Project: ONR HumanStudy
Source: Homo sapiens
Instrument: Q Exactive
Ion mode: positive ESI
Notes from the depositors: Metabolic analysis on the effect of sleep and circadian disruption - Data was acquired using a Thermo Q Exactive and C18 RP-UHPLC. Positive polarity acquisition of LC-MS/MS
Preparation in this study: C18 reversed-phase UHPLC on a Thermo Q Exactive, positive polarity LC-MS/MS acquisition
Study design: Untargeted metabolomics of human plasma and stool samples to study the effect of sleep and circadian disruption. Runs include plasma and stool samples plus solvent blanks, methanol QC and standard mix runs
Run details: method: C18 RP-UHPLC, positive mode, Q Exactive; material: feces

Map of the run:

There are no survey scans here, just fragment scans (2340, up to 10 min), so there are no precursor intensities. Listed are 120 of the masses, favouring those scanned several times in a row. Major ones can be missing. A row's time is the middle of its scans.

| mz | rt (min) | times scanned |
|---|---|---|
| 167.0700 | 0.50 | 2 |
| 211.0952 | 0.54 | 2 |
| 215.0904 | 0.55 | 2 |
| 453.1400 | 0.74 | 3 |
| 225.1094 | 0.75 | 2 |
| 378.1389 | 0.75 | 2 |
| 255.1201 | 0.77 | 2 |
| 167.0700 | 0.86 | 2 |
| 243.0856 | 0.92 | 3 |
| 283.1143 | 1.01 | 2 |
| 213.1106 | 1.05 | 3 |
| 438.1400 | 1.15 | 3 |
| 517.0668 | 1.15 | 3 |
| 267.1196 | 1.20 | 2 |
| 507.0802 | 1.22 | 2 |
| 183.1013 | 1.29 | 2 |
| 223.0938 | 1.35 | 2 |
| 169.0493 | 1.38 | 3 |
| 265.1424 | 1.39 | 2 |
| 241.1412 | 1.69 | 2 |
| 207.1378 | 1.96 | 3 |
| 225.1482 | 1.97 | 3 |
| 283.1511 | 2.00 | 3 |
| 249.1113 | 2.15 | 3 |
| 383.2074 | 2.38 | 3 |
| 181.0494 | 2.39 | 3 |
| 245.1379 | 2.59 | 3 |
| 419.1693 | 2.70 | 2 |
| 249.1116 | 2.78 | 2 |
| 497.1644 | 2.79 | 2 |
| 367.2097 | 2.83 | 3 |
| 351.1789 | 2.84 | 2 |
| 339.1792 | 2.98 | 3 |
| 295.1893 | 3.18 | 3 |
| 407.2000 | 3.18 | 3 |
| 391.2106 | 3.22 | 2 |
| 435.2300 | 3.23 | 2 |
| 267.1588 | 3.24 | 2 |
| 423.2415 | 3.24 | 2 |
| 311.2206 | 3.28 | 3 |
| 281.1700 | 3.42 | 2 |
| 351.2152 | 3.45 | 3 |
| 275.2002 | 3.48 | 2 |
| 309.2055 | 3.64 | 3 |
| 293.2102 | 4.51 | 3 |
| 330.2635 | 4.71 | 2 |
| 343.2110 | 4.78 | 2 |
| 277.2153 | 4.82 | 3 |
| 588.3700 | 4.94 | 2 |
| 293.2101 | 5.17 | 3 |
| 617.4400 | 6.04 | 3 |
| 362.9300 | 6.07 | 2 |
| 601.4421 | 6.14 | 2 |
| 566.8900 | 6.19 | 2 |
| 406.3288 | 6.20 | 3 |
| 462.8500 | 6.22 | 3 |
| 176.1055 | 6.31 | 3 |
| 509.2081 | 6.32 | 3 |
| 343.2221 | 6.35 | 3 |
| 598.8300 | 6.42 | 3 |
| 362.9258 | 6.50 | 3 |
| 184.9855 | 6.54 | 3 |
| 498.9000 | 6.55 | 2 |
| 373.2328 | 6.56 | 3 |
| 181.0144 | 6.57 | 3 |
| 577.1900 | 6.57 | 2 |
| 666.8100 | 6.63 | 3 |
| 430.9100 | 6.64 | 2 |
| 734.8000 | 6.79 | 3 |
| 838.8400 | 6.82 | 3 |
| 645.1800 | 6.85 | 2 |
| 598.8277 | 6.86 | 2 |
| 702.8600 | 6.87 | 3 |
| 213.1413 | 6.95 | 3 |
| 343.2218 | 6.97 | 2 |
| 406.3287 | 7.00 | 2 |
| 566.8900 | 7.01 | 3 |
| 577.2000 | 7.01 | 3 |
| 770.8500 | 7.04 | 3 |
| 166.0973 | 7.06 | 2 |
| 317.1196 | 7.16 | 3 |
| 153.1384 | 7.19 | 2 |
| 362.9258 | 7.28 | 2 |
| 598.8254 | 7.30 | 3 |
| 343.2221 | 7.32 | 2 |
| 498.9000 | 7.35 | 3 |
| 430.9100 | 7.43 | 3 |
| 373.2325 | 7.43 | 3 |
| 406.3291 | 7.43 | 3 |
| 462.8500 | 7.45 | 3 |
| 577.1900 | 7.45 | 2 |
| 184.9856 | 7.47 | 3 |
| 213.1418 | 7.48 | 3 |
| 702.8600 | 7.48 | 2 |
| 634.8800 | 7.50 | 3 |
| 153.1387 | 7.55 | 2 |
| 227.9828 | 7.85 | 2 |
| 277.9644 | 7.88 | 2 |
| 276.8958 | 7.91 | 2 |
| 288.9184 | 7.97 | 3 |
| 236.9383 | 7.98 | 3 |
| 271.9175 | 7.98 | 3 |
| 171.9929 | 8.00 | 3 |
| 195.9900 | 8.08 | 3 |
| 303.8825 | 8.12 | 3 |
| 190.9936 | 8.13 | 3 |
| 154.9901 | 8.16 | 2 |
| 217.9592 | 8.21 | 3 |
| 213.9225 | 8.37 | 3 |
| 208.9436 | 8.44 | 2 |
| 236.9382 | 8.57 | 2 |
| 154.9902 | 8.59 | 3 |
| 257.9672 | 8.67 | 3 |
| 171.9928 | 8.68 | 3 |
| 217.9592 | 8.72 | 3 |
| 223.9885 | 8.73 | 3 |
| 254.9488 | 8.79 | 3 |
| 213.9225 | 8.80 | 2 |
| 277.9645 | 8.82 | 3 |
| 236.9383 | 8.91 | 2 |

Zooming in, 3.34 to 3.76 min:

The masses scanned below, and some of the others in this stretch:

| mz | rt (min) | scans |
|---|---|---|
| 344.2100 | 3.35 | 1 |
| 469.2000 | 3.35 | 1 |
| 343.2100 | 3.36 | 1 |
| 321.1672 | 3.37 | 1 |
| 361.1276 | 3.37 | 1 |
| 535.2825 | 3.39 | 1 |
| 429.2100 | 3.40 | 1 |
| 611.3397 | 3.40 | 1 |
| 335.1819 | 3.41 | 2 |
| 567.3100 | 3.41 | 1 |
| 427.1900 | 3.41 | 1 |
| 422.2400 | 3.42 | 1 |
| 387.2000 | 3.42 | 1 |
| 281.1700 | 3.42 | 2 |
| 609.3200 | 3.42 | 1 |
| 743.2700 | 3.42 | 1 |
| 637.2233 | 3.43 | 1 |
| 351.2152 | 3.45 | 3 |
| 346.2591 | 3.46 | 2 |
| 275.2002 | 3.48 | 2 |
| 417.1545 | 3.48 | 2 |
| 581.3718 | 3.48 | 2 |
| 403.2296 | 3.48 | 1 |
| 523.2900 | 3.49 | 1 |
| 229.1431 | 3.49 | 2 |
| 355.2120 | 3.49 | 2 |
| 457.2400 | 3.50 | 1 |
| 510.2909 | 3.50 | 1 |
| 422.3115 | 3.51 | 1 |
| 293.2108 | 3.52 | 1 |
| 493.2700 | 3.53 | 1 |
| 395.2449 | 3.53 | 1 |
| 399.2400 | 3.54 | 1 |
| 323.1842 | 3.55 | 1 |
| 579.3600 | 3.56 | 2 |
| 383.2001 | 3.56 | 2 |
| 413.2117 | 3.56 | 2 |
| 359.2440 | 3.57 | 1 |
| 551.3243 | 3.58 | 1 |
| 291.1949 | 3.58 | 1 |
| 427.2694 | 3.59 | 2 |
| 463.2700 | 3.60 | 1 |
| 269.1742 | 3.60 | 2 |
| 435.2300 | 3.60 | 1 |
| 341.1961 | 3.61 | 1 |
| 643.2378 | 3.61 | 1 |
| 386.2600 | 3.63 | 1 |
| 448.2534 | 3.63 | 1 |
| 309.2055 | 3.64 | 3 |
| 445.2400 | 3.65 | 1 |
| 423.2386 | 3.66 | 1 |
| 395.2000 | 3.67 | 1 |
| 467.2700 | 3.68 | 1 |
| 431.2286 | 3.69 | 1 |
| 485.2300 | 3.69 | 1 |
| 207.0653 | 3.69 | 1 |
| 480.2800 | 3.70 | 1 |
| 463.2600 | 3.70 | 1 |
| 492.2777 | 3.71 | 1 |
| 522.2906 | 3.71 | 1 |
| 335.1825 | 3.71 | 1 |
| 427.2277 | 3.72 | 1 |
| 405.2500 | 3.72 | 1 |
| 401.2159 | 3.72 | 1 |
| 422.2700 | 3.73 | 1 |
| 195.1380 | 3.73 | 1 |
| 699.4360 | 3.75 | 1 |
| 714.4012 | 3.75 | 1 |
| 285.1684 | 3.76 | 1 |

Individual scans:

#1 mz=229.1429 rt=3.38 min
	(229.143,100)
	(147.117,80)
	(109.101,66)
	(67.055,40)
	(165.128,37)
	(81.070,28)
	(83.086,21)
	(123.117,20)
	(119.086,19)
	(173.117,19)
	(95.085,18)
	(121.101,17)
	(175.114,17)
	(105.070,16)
Tentatively the lipid FA 12:2;O2 (C12H20O4, [M+H]+).
Peaks:
  67.055: C5H7+
  81.070: C6H9+
  83.086: C6H11+
  95.085: C7H11+
  105.070: C8H9+
  109.101: C8H13+
  119.086: C9H11+
  123.117: C9H15+
  147.117: C11H15+
  165.128: C11H17O+ loss of CH2O2 + H2O
  173.117: C9H17O3+ loss of C3H4O
  229.143: C12H21O4+ (precursor)

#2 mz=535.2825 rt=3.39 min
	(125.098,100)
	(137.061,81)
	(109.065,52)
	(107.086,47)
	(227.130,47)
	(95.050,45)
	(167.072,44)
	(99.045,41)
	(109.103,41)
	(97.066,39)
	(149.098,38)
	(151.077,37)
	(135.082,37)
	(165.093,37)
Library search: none. Formula: undetermined. By mass alone: 109.103 C8H13+, 107.086 C8H11+, 99.045 C5H7O2+, 97.066 C6H9O+, 95.050 C6H7O+.

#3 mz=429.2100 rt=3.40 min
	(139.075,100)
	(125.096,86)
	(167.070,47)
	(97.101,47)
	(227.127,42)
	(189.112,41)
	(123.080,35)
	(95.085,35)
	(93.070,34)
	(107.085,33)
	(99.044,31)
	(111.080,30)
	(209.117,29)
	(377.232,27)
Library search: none. Ranked ion formulas (unconfirmed): C21H33O9+ 0.76; C19H34NaO9+ 0.09. Top candidate: [M+H]+ of C21H32O9. Under C21H33O9+: assigned product ions: 227.127 C12H19O4+, 209.117 C12H17O3+, 189.112 C9H17O4+, 167.070 C9H11O3+, 139.075 C8H11O2+, 111.080 C7H11O+, 107.085 C8H11+, 99.044 C5H7O2+, 97.101 C7H13+, 95.085 C7H11+, 93.070 C7H9+.

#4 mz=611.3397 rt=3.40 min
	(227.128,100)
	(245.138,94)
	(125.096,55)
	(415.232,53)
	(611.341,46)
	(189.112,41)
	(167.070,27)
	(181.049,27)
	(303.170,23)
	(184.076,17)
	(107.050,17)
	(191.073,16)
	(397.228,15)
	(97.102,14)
Tentative composition C33H47N4O7+. A better scan would help confirm this.
Peaks:
  97.102: C7H13+
  107.050: C7H7O+
  167.070: C9H11O3+
  184.076: C12H10NO+
  303.170: C17H23N2O3+
  415.232: C22H31N4O4+
  611.341: C33H47N4O7+ (precursor)

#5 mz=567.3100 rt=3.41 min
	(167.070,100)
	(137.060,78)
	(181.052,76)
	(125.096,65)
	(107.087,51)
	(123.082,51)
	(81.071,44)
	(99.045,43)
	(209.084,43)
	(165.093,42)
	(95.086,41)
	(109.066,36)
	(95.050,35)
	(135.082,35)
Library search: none. Formula: undetermined. By mass alone: 109.066 C7H9O+, 107.087 C8H11+, 99.045 C5H7O2+, 95.086 C7H11+, 81.071 C6H9+.

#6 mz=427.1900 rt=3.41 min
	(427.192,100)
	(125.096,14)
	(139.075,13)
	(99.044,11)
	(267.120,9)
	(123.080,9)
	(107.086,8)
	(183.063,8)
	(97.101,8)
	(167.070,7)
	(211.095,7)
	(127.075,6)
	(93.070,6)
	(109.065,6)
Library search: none. Formula: undetermined. By mass alone: 107.086 C8H11+, 97.101 C7H13+, 93.070 C7H9+.

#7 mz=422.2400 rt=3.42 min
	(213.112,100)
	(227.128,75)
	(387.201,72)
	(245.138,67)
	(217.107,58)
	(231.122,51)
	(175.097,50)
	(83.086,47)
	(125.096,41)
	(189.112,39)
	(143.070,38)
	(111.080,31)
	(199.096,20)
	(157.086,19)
Tentative composition C19H36NO9+.
Peaks:
  83.086: C6H11+
  111.080: C7H11O+
  143.070: C7H11O3+
  157.086: C8H13O3+
  175.097: C8H15O4+
  189.112: C9H17O4+
  199.096: C10H15O4+
  213.112: C11H17O4+
  217.107: C10H17O5+
  227.128: C12H19O4+
  231.122: C11H19O5+
  245.138: C12H21O5+
  387.201: C19H31O8+ loss of H2O + NH3

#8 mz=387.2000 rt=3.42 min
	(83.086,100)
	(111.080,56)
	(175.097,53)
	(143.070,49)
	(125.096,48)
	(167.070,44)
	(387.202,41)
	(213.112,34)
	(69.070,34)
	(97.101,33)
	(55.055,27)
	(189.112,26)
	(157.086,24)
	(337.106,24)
Tentative composition C19H31O8+. A better scan would help confirm this.
Peaks:
  55.055: C4H7+
  69.070: C5H9+
  83.086: C6H11+
  97.101: C7H13+
  111.080: C7H11O+
  143.070: C7H11O3+
  157.086: C8H13O3+
  167.070: C9H11O3+
  175.097: C8H15O4+
  189.112: C9H17O4+
  213.112: C11H17O4+
  387.202: C19H31O8+ (precursor)

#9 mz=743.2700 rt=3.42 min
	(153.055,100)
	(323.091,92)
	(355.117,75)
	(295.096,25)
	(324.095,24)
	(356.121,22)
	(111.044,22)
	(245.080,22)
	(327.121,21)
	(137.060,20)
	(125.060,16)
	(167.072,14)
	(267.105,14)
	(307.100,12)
Tentative composition C41H43O13+. Another ion of the same compound would help confirm this.
Peaks:
  111.044: C6H7O2+
  125.060: C7H9O2+
  137.060: C8H9O2+
  153.055: C8H9O3+
  245.080: C14H13O4+
  267.105: C10H19O8+
  295.096: C18H15O4+
  307.100: C12H19O9+
  323.091: C19H15O5+
  327.121: C19H19O5+
  355.117: C20H19O6+

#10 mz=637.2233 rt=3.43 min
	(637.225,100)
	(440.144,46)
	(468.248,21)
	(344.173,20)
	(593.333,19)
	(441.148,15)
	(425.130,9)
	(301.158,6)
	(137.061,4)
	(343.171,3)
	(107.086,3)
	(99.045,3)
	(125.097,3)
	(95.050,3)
Ion C32H38NaO12+, likely [M+Na]+ of C32H38O12; structure open.
Possible structures for C32H38O12 [M+Na]+ (probability):
  buddlenol C, COc1cc(C(O)C(CO)Oc2c(OC)cc(C3OCC4C(c5cc(OC)c(O)c(OC)c5)OCC34)cc2OC)ccc1O (0.13)
  COc1ccc(C(O)C(CO)Oc2c(OC)cc(C3OCC4C(c5cc(OC)c(O)c(OC)c5)OCC34)cc2OC)cc1O (0.05)
  not listed (0.82)
Peaks:
  95.050: C6H7O+
  99.045: C5H7O2+
  107.086: C8H11+
  637.225: C32H38NaO12+ (precursor)

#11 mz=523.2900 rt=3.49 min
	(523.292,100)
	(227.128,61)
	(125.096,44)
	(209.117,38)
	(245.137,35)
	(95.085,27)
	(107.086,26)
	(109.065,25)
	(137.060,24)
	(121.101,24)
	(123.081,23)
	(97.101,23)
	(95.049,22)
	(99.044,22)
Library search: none. Formula: undetermined. By mass alone: 107.086 C8H11+, 97.101 C7H13+, 95.085 C7H11+.

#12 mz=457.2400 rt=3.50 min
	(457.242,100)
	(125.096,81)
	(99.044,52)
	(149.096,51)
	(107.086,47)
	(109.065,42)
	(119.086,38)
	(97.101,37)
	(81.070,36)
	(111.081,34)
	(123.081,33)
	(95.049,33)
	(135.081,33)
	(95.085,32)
Tentative composition C23H37O9+.
Peaks:
  81.070: C6H9+
  95.049: C6H7O+
  95.085: C7H11+
  97.101: C7H13+
  99.044: C5H7O2+
  107.086: C8H11+
  109.065: C7H9O+
  111.081: C7H11O+
  119.086: C9H11+
  457.242: C23H37O9+ (precursor)

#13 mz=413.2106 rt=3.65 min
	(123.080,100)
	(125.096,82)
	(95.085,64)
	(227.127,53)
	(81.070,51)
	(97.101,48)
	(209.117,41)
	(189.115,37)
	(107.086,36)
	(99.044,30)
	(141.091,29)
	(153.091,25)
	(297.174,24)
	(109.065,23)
Tentative composition C19H34NaO8+. A better scan would help confirm this.
Peaks:
  81.070: C6H9+
  95.085: C7H11+
  97.101: C7H13+
  99.044: C5H7O2+
  107.086: C8H11+
  109.065: C7H9O+
  141.091: C8H13O2+
  153.091: C9H13O2+
  209.117: C12H17O3+

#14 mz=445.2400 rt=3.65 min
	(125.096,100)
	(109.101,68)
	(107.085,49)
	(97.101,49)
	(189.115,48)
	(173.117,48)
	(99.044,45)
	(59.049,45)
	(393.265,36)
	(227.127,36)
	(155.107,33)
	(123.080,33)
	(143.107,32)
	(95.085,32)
Tentative composition C22H37O9+. A better scan would help confirm this.
Peaks:
  59.049: C3H7O+
  95.085: C7H11+
  97.101: C7H13+
  99.044: C5H7O2+
  107.085: C8H11+
  109.101: C8H13+
  143.107: C8H15O2+
  155.107: C9H15O2+
  173.117: C9H17O3+
  227.127: C12H19O4+

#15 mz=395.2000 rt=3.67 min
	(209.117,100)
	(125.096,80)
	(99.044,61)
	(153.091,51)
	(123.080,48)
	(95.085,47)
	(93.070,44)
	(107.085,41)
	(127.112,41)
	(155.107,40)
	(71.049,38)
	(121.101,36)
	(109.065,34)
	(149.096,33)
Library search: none. Ranked ion formulas (unconfirmed): C20H31N2O4S+ 0.12. By mass alone: 107.085 C8H11+, 95.085 C7H11+, 93.070 C7H9+.

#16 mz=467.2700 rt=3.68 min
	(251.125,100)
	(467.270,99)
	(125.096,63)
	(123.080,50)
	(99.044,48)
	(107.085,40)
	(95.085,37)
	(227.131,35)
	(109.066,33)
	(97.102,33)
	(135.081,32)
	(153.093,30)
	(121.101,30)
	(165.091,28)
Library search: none. Formula: undetermined. By mass alone: 109.066 C7H9O+, 107.085 C8H11+, 97.102 C7H13+, 95.085 C7H11+.

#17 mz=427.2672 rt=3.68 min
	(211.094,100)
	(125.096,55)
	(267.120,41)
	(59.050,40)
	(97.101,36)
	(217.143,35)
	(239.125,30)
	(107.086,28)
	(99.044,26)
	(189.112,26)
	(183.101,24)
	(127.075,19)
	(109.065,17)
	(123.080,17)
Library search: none. Formula: undetermined. By mass alone: 107.086 C8H11+, 97.101 C7H13+, 59.050 C3H7O+.

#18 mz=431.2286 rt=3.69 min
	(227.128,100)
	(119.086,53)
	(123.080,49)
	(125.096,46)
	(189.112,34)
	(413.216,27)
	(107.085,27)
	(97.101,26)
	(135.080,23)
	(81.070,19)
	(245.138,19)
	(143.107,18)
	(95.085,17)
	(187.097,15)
Tentative composition C21H35O9+.
Peaks:
  81.070: C6H9+
  95.085: C7H11+
  97.101: C7H13+
  107.085: C8H11+
  119.086: C9H11+
  143.107: C8H15O2+
  187.097: C9H15O4+
  189.112: C9H17O4+
  227.128: C12H19O4+
  245.138: C12H21O5+
  413.216: C21H33O8+ loss of H2O

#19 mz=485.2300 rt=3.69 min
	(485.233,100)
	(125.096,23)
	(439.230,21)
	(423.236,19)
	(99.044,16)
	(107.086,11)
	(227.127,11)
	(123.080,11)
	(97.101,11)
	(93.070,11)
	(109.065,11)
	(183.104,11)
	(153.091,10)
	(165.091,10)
Tentative composition C22H38NaO10+.
Peaks:
  93.070: C7H9+
  97.101: C7H13+
  99.044: C5H7O2+
  107.086: C8H11+
  109.065: C7H9O+
  153.091: C9H13O2+
  165.091: C10H13O2+
  423.236: C21H36NaO7+ loss of CH2O3
  439.230: C21H36NaO8+ loss of CH2O2
  485.233: C22H38NaO10+ (precursor)

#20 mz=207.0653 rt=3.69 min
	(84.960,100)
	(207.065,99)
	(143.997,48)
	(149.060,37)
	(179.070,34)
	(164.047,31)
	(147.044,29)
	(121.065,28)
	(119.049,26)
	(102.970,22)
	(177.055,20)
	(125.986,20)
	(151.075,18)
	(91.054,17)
Tentative composition C11H11O4+.
Peaks:
  91.054: C7H7+
  119.049: C8H7O+ loss of C3H4O3
  121.065: C8H9O+ loss of C3H2O3
  147.044: C9H7O2+ loss of C2H4O2
  149.060: C9H9O2+ loss of C2H2O2
  151.075: C9H11O2+ loss of C2O2
  177.055: C10H9O3+ loss of CH2O
  179.070: C10H11O3+ loss of CO
  207.065: C11H11O4+ (precursor)

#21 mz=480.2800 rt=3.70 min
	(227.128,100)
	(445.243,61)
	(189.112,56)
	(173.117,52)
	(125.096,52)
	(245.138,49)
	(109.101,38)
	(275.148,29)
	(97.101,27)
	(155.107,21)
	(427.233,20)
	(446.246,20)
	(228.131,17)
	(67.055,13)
Tentative composition C22H42NO10+.
Peaks:
  67.055: C5H7+
  97.101: C7H13+
  109.101: C8H13+
  155.107: C9H15O2+
  173.117: C9H17O3+
  189.112: C9H17O4+
  227.128: C12H19O4+
  245.138: C12H21O5+
  275.148: C13H23O6+
  427.233: C22H35O8+ loss of 2 H2O + NH3
  445.243: C22H37O9+ loss of H2O + NH3

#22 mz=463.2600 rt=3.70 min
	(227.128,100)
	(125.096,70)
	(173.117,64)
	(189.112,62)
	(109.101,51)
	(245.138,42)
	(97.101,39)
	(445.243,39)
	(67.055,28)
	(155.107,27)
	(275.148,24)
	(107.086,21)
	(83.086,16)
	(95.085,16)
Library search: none. Formula: undetermined. By mass alone: 109.101 C8H13+, 107.086 C8H11+, 97.101 C7H13+, 95.085 C7H11+, 83.086 C6H11+, 67.055 C5H7+.

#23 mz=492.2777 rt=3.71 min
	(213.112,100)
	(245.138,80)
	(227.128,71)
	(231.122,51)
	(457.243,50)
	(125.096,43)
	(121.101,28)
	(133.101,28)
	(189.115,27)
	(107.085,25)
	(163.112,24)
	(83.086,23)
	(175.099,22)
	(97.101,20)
Composition C23H42NO10+; not identified further. A better scan would help confirm this.
Peaks:
  83.086: C6H11+
  97.101: C7H13+
  107.085: C8H11+
  133.101: C10H13+
  163.112: C11H15O+
  213.112: C11H17O4+
  227.128: C12H19O4+
  231.122: C11H19O5+
  245.138: C12H21O5+
  457.243: C23H37O9+ loss of H2O + NH3

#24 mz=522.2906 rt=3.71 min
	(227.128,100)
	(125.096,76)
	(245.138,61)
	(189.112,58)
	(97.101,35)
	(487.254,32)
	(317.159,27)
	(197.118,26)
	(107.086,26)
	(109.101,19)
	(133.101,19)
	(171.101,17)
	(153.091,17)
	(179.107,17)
Tentative composition C24H44NO11+.
Peaks:
  97.101: C7H13+
  107.086: C8H11+
  109.101: C8H13+
  133.101: C10H13+
  153.091: C9H13O2+
  171.101: C9H15O3+
  179.107: C11H15O2+
  189.112: C9H17O4+
  197.118: C11H17O3+
  227.128: C12H19O4+
  245.138: C12H21O5+
  317.159: C15H25O7+
  487.254: C24H39O10+ loss of H2O + NH3

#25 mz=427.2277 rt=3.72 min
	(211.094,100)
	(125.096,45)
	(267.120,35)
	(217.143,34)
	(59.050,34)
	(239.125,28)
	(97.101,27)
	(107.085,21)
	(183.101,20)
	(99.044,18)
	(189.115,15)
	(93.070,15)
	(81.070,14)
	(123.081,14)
Tentative composition C20H36NaO8+.
Peaks:
  59.050: C3H7O+
  81.070: C6H9+
  93.070: C7H9+
  97.101: C7H13+
  99.044: C5H7O2+
  107.085: C8H11+
  183.101: C10H15O3+
  211.094: C9H16NaO4+
  217.143: C11H21O4+
  239.125: C11H20NaO4+
  267.120: C12H20NaO5+

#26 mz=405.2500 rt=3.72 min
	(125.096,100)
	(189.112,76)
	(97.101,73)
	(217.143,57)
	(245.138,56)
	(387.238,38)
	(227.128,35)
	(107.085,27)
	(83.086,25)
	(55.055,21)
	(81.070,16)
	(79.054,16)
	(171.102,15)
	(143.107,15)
Tentative composition C20H37O8+.
Peaks:
  55.055: C4H7+
  79.054: C6H7+
  81.070: C6H9+
  83.086: C6H11+
  97.101: C7H13+
  107.085: C8H11+
  143.107: C8H15O2+
  171.102: C9H15O3+
  189.112: C9H17O4+
  217.143: C11H21O4+
  227.128: C12H19O4+
  245.138: C12H21O5+
  387.238: C20H35O7+ loss of H2O

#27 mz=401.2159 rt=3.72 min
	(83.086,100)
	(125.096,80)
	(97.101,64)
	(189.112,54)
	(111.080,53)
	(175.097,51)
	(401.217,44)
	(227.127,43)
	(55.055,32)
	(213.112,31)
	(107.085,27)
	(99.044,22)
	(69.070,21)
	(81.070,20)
Tentative composition C20H33O8+.
Peaks:
  55.055: C4H7+
  69.070: C5H9+
  81.070: C6H9+
  83.086: C6H11+
  97.101: C7H13+
  99.044: C5H7O2+
  107.085: C8H11+
  111.080: C7H11O+
  175.097: C8H15O4+
  189.112: C9H17O4+
  213.112: C11H17O4+
  227.127: C12H19O4+
  401.217: C20H33O8+ (precursor)

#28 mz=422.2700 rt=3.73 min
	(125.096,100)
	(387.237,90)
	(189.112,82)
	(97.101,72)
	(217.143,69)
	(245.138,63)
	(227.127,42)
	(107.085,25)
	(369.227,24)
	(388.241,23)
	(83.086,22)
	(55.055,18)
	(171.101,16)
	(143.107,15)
Tentative composition C20H40NO8+.
Peaks:
  55.055: C4H7+
  83.086: C6H11+
  97.101: C7H13+
  107.085: C8H11+
  143.107: C8H15O2+
  171.101: C9H15O3+
  189.112: C9H17O4+
  217.143: C11H21O4+
  227.127: C12H19O4+
  245.138: C12H21O5+
  369.227: C20H33O6+ loss of 2 H2O + NH3
  387.237: C20H35O7+ loss of H2O + NH3

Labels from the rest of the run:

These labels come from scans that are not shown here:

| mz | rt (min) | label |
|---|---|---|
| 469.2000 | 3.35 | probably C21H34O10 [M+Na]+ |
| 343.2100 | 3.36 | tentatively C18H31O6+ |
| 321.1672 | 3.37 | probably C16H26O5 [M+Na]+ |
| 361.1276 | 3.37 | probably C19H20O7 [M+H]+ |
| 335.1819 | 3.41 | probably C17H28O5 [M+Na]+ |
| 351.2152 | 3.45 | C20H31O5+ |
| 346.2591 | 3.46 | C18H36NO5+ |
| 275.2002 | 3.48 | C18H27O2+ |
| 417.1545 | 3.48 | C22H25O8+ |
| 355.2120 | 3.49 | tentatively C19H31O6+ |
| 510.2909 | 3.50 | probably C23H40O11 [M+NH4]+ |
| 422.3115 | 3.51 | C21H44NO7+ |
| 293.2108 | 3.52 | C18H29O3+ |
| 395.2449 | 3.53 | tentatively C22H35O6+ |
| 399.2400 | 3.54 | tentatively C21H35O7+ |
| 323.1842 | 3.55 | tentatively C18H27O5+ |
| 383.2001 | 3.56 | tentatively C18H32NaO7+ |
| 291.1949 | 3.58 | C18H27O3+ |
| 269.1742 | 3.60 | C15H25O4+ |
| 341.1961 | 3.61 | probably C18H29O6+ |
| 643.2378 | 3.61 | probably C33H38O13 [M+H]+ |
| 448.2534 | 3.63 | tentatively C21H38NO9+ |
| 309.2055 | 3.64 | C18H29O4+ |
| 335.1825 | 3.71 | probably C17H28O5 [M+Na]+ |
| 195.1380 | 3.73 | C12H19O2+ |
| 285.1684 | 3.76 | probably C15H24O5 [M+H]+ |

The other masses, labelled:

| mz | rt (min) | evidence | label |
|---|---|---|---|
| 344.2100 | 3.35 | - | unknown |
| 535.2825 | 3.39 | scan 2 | unknown |
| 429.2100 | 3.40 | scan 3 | unknown |
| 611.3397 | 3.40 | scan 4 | tentatively C33H47N4O7+ |
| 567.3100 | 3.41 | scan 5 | unknown |
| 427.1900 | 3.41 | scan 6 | unknown |
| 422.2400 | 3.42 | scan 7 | tentatively C19H36NO9+ |
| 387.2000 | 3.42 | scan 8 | tentatively C19H31O8+ |
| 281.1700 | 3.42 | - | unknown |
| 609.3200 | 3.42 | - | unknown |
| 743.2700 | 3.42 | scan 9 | tentatively C41H43O13+ |
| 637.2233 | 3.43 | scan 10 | probably C32H38O12 [M+Na]+ |
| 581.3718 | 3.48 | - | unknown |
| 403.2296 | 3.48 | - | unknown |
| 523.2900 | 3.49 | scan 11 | unknown |
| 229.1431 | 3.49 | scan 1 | tentatively FA 12:2;O2, C12H20O4 [M+H]+ |
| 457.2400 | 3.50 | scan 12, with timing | probably [M+H-2H2O]+ of the molecule that gives 510.2909 (C23H40O11) |
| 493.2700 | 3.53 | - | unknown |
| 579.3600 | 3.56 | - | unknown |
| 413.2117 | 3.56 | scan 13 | tentatively C19H34NaO8+ |
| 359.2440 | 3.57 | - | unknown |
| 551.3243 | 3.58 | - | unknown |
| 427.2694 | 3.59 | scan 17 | unknown |
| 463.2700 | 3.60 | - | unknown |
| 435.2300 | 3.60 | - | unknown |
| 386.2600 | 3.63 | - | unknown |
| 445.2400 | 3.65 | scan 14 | tentatively C22H37O9+ |
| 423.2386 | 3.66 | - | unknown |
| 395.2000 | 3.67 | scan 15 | unknown |
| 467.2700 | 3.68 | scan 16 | unknown |
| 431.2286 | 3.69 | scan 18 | tentatively C21H35O9+ |
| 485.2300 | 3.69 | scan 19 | tentatively C22H38NaO10+ |
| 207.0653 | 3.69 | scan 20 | tentatively C11H11O4+ |
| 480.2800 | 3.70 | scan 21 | tentatively C22H42NO10+ |
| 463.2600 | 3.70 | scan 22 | unknown |
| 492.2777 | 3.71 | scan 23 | probably C23H42NO10+ |
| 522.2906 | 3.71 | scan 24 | tentatively C24H44NO11+ |
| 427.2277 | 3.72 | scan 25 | tentatively C20H36NaO8+ |
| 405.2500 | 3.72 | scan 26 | tentatively C20H37O8+ |
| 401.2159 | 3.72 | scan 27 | tentatively C20H33O8+ |
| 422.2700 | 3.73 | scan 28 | tentatively C20H40NO8+ |
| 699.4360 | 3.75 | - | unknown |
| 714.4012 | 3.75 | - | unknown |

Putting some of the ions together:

- At 3.50 min, 2 masses probably come from one molecule, C23H40O11: 510.2909 [M+NH4]+ and 457.2400 [M+H-2H2O]+.